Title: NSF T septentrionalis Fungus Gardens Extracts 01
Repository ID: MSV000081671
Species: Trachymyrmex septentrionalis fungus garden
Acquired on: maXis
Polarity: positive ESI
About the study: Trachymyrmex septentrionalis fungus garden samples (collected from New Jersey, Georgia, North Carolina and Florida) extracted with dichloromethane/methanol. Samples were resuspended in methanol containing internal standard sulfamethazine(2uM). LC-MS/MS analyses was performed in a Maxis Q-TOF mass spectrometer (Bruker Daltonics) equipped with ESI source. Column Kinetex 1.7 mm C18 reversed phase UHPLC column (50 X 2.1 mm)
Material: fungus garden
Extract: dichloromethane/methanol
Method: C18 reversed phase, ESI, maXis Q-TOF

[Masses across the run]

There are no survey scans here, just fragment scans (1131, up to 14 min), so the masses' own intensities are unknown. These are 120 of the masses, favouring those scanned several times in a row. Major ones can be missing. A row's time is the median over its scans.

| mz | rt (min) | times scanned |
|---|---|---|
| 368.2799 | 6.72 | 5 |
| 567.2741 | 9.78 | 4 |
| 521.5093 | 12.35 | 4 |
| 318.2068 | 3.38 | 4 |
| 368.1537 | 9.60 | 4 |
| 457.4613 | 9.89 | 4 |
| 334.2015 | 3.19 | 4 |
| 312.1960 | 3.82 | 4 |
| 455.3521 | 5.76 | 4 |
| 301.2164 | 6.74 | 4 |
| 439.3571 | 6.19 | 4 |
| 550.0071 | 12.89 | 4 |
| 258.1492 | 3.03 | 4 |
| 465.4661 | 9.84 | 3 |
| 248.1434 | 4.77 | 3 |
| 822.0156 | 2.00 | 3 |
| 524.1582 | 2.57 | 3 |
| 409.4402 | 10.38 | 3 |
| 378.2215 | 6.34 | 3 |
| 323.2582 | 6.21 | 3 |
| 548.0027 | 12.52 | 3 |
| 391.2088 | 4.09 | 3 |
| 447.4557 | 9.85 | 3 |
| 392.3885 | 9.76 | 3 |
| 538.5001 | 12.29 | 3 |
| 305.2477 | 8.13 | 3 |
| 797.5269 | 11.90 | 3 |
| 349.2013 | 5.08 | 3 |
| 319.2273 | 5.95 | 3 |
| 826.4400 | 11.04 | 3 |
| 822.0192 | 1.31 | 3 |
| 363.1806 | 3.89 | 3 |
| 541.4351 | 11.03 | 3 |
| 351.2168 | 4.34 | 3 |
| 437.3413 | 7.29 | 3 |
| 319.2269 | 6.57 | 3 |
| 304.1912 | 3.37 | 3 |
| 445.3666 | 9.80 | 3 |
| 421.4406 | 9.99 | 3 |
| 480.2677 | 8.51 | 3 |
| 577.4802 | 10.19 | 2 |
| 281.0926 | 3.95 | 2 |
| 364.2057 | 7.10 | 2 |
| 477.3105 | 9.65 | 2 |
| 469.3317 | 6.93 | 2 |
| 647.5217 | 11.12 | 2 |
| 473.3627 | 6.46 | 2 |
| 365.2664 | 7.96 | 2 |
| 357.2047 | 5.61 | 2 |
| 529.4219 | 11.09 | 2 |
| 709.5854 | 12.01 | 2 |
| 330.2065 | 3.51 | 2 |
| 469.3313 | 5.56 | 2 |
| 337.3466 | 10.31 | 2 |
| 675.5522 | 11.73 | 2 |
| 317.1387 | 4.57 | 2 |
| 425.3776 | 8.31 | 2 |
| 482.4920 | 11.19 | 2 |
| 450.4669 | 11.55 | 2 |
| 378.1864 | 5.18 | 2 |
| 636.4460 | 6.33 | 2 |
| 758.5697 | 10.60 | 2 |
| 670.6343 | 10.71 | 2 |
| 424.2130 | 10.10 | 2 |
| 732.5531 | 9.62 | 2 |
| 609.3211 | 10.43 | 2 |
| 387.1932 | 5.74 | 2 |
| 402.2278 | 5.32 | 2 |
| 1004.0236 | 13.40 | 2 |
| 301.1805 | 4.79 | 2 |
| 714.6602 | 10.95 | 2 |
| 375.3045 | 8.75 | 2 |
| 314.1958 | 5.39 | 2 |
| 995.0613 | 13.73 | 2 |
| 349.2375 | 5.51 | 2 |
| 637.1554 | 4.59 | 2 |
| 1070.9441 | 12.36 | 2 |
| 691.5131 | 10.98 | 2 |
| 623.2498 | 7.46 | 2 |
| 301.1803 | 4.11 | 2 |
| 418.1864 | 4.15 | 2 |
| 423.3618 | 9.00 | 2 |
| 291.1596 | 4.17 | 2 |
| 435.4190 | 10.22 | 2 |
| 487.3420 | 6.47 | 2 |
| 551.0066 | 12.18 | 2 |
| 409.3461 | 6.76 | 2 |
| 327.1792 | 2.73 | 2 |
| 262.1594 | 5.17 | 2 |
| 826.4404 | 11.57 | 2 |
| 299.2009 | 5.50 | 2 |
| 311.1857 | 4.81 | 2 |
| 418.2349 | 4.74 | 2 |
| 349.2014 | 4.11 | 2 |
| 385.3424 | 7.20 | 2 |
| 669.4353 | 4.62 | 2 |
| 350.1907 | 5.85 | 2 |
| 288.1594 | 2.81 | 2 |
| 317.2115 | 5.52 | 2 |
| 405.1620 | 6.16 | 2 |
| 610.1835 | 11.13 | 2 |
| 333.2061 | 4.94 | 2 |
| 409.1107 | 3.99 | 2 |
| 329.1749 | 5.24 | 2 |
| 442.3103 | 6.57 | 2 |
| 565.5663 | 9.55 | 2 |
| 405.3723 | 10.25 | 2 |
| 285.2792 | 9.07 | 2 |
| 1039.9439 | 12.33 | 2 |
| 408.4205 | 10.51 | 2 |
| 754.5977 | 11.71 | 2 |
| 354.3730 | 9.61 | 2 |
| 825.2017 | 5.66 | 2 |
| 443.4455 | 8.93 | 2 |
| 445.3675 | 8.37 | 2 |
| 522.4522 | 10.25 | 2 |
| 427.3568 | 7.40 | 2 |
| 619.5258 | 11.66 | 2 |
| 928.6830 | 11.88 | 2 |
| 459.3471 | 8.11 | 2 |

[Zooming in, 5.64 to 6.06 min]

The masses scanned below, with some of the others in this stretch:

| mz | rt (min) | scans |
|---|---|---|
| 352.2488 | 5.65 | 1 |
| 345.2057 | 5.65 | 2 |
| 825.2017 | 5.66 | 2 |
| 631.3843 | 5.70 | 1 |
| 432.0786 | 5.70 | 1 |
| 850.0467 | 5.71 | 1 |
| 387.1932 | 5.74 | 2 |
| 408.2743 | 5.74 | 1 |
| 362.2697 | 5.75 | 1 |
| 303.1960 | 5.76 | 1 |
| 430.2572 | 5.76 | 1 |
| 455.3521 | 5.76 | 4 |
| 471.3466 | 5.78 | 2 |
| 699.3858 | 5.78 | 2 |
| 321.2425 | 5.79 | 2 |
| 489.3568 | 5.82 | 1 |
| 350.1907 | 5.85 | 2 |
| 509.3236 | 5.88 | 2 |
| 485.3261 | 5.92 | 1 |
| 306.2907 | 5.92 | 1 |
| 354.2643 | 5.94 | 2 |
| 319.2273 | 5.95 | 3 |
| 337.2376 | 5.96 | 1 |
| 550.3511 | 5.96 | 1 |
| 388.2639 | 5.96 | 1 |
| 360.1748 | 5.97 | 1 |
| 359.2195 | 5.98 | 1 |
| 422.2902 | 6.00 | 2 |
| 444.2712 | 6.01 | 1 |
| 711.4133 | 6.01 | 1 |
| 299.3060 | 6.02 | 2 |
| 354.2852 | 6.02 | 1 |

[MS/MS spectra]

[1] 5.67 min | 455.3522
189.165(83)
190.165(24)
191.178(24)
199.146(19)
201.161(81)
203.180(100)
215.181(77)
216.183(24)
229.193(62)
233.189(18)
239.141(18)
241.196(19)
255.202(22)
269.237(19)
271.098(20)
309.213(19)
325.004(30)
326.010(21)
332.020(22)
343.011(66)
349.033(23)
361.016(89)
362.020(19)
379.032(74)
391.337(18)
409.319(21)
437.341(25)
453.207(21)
Composition C30H47O3+; not identified further. Much of the strong signal is not assigned to this ion.

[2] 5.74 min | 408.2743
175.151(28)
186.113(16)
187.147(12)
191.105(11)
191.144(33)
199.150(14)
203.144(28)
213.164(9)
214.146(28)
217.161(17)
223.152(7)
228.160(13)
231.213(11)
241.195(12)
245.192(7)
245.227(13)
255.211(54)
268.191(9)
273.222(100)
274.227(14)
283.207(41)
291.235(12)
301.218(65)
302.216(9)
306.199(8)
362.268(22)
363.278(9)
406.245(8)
Ion C23H38NO5+, likely [M+H]+ of C23H37NO5; structure open.
Peak assignments: 186.113: C9H16NO3+ | 187.147: C14H19+ | 213.164: C16H21+ (C7H17NO5 lost) | 228.160: C12H22NO3+ (C11H16O2 lost) | 241.195: C18H25+ (C5H13NO5 lost) | 245.227: C18H29+ (C5H9NO5 lost) | 255.211: C19H27+ (C4H11NO5 lost) | 268.191: C15H26NO3+ (C8H12O2 lost) | 273.222: C19H29O+ (C4H9NO4 lost) | 283.207: C20H27O+ | 362.268: C22H36NO3+ (CH2O2 lost)

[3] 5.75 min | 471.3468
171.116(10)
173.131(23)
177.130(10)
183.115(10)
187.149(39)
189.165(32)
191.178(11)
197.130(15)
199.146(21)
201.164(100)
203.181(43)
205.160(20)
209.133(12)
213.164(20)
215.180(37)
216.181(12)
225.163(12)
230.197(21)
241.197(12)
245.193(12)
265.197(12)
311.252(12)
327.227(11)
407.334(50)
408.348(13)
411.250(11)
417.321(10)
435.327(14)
Composition C30H47O4+; not identified further.

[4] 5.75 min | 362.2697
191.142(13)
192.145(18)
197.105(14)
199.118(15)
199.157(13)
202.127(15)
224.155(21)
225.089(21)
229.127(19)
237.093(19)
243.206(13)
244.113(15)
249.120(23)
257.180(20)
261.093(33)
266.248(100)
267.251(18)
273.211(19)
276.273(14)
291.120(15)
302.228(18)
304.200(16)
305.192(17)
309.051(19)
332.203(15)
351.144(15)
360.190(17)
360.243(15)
Composition C22H36NO3+; not identified further. May be an in-source fragment. Much of the strong signal is not assigned to this ion.

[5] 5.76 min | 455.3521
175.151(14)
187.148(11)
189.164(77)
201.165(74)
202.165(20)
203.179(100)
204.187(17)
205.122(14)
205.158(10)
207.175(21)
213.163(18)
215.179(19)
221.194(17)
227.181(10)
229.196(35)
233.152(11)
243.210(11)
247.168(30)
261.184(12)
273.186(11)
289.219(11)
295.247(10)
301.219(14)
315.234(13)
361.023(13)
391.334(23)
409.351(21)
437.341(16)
Ion C30H47O3+, likely [M+H]+ of C30H46O3; structure open.
Peak assignments: 187.148: C14H19+ | 189.164: C14H21+ | 203.179: C15H23+ | 204.187: C15H24+• | 205.122: C13H17O2+ | 205.158: C14H21O+ | 207.175: C14H23O+ | 213.163: C16H21+ | 215.179: C16H23+ | 229.196: C17H25+ | 243.210: C18H27+ | 247.168: C16H23O2+ | 261.184: C17H25O2+ (C13H22O lost) | 391.334: C29H43+ (CH2O2 + H2O lost) | 437.341: C30H45O2+ (H2O lost)

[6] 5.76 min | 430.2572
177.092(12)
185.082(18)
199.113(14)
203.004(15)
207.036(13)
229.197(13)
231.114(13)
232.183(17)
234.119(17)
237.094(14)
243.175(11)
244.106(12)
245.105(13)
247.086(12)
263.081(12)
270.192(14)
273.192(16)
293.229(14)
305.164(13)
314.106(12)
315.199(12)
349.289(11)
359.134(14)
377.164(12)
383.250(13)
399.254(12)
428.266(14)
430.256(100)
Appears at about the same time as scan 2, and together they fit one molecule, C23H37NO5, as [M+H]+ there and [M+Na]+ here. So this ion is probably C23H37NNaO5+.

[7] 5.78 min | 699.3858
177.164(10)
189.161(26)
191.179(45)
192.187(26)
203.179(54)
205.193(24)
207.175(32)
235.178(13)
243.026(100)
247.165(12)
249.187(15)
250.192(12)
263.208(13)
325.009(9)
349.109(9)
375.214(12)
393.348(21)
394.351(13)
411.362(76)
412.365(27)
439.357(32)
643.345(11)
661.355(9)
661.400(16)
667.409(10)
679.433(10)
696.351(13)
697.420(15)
Ion C36H60O11P+, likely [M+H]+ of C36H59O11P; structure open.
Peak assignments: 177.164: C13H21+ | 191.179: C14H23+ | 203.179: C15H23+ | 207.175: C14H23O+ | 243.026: C6H12O8P+ | 250.192: C16H26O2+• | 325.009: C13H10O8P+ | 375.214: C15H36O8P+ | 393.348: C22H50O3P+ | 411.362: C29H47O+ | 439.357: C30H47O2+
Structure candidates for C36H59O11P [M+H]+, most likely first: CC1(C)CCC2(C(=O)OC3OC(COP(=O)(O)O)C(O)C(O)C3O)CCC3(C)C(=CCC4C5(C)CCC(O)C(C)(C)C5CCC43C)C2C1 (in silico): 11% | none of these: 89%

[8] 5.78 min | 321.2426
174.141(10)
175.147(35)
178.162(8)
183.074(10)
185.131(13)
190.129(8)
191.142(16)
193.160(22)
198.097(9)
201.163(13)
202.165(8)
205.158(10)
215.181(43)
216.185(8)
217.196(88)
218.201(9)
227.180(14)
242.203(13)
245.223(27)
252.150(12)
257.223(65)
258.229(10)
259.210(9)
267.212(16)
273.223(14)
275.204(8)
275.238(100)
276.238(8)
Ion formula probably C20H33O3+.

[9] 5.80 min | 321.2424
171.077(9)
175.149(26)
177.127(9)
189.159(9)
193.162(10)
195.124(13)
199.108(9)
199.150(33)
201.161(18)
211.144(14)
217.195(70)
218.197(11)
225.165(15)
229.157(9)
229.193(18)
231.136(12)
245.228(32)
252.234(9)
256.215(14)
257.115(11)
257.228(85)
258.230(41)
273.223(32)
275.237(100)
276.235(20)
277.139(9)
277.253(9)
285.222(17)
Composition C20H33O3+; not identified further.

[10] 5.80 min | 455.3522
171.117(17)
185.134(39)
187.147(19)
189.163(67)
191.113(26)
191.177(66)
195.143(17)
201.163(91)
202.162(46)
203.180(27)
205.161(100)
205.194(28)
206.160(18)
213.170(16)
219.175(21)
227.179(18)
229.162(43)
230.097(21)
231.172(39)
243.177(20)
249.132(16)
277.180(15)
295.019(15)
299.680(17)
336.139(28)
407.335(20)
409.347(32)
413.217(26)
Composition C30H47O3+; not identified further.

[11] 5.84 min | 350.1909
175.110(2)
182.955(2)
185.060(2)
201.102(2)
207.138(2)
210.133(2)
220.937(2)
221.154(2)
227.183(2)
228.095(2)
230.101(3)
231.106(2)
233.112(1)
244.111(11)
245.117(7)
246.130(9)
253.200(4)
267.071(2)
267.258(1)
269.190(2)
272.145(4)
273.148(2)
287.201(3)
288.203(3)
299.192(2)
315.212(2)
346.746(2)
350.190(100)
Mass differences fit C6H6 to 272.145.

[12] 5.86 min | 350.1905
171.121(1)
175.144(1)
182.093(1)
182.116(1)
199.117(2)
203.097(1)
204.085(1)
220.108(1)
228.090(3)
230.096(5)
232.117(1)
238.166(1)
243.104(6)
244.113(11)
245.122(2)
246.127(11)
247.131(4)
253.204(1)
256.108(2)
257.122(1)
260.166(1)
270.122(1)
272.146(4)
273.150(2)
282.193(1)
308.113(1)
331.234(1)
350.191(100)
Ion formula probably C26H24N+.

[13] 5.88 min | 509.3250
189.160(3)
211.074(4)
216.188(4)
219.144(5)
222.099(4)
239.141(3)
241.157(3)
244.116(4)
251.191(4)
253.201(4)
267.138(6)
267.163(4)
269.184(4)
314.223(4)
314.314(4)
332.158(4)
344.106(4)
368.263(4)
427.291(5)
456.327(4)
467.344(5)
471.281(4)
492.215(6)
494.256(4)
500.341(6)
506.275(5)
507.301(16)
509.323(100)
Ion formula probably C30H46NaO5+. This scan alone may not settle the call.

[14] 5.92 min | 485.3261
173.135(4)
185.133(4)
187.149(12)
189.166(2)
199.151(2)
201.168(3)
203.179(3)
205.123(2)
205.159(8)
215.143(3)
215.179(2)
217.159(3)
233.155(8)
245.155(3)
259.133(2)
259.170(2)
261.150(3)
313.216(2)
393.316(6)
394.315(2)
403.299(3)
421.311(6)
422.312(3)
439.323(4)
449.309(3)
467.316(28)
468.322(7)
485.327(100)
Composition C30H45O5+; not identified further.
Peak assignments: 187.149: C14H19+ | 203.179: C15H23+ | 205.123: C13H17O2+ | 205.159: C14H21O+ | 215.143: C15H19O+ | 215.179: C16H23+ | 217.159: C15H21O+ | 259.133: C16H19O3+ | 259.170: C17H23O2+ | 313.216: C21H29O2+ (C9H16O3 lost) | 393.316: C28H41O+ (C2H4O4 lost) | 403.299: C29H39O+ | 421.311: C29H41O2+ (CH2O2 + H2O lost) | 467.316: C30H43O4+ (H2O lost) | 485.327: C30H45O5+ precursor

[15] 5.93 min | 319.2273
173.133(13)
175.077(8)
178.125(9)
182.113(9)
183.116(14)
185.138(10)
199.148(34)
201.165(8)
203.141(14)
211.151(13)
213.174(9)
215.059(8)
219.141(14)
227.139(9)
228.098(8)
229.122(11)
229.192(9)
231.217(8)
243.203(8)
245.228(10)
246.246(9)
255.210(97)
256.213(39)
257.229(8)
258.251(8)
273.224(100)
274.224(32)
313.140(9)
Ion formula probably C20H31O3+.

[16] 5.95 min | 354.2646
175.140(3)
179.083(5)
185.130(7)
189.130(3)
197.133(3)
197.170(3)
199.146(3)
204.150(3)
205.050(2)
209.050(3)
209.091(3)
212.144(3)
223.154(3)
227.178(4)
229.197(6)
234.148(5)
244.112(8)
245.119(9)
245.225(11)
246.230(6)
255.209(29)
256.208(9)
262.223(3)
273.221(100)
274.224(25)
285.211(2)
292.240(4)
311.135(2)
Composition C20H36NO4+; not identified further. This scan alone may not settle the call.
Peak assignments: 245.225: C18H29+ (C2H7NO4 lost) | 273.221: C19H29O+
Structure candidates for C20H32O4 [M+NH4]+, most likely first: Dihydroflexibilide, CC1=CCCC(C)(O)C2CC(CCC3(C)OC3CC1)C(C)C(=O)O2: 15% | none of these: 85%

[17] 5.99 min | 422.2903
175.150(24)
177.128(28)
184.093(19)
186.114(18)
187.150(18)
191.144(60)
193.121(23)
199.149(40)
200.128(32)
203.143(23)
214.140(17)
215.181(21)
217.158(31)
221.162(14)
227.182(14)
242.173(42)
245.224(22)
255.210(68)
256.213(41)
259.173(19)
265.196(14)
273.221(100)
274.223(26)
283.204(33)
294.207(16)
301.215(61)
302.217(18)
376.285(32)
Composition C24H40NO5+; not identified further.
Peak assignments: 191.144: C13H19O+ | 193.121: C12H17O2+ | 200.128: C10H18NO3+ | 203.143: C14H19O+ | 217.158: C15H21O+ | 255.210: C19H27+ (C5H13NO5 lost) | 273.221: C19H29O+ (C5H11NO4 lost) | 294.207: C17H28NO3+ (C7H12O2 lost) | 301.215: C20H29O2+ (C4H11NO3 lost) | 376.285: C23H38NO3+ (CH2O2 lost)

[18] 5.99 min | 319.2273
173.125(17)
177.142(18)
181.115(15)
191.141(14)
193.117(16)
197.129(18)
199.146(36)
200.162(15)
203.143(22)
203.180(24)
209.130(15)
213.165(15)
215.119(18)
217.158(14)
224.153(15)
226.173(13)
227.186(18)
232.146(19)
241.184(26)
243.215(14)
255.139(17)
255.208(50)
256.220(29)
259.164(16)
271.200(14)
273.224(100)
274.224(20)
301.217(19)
Ion formula probably C20H31O3+. Much of the strong signal is not assigned to this ion.

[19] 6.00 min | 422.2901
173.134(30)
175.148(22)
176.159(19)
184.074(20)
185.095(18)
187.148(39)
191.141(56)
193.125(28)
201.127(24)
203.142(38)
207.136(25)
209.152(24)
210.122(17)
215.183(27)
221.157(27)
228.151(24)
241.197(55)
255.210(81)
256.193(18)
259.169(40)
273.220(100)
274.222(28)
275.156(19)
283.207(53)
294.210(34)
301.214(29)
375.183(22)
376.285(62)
Composition C24H40NO5+; not identified further.

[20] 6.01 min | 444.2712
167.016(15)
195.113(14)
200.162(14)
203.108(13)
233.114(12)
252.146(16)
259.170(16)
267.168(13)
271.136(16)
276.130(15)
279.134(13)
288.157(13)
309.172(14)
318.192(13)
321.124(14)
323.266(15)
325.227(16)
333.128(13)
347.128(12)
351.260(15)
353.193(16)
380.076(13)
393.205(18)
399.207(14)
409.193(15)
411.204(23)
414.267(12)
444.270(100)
Composition C24H39NNaO5+; not identified further. This ion alone may not settle the call. Much of the strong signal is not assigned to this ion.

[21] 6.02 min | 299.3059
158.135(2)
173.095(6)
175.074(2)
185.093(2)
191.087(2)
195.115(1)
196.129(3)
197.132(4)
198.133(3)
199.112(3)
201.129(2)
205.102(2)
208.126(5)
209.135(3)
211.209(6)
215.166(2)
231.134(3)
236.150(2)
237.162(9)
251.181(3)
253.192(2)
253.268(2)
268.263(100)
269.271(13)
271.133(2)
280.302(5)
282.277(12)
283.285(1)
Ion C18H39N2O+, likely [M+H]+ of C18H38N2O; structure open. This scan alone may not settle the call.
Peak assignments: 268.263: C17H34NO+ (CH5N lost)

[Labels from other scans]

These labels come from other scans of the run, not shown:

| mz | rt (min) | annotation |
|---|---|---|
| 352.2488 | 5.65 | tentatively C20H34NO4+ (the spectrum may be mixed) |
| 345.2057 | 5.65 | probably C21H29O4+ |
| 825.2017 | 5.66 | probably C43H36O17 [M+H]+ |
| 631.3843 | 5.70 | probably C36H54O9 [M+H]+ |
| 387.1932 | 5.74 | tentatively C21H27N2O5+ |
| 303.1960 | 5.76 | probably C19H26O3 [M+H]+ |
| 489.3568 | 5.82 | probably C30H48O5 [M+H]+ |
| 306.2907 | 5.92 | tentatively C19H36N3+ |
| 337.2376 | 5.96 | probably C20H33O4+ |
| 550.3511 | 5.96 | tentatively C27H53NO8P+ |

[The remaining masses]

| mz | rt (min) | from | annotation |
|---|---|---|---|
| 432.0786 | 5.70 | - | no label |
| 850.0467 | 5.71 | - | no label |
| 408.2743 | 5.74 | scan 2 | probably C23H37NO5 [M+H]+ |
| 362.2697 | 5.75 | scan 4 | probably C22H36NO3+ (the spectrum may be mixed) |
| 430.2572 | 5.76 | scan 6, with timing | probably [M+Na]+ of the molecule that gives 408.2743 (C23H37NO5) |
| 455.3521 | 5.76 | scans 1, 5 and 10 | probably C30H46O3 [M+H]+ |
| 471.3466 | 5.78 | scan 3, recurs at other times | probably C30H47O4+ (perhaps background, or a peak's tail) |
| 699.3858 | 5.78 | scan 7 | probably C36H59O11P [M+H]+ |
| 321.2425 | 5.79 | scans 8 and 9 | tentatively C20H33O3+ |
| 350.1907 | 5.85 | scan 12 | tentatively C26H24N+ |
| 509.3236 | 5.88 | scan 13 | tentatively C30H46NaO5+ |
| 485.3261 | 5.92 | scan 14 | C30H45O5+ |
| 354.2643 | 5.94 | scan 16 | probably C20H36NO4+ |
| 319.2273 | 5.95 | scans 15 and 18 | tentatively C20H31O3+ |
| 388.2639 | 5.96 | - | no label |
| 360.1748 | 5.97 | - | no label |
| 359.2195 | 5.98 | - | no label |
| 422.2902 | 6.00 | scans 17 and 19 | C24H40NO5+ |
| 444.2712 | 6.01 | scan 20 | probably C24H39NNaO5+ (the spectrum may be mixed) |
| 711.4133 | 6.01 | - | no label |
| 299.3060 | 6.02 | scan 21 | probably C18H38N2O [M+H]+ |
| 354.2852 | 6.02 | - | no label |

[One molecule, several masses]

- At 5.74 min, 2 masses probably come from one molecule, C23H37NO5: 408.2743 [M+H]+ and 430.2572 [M+Na]+.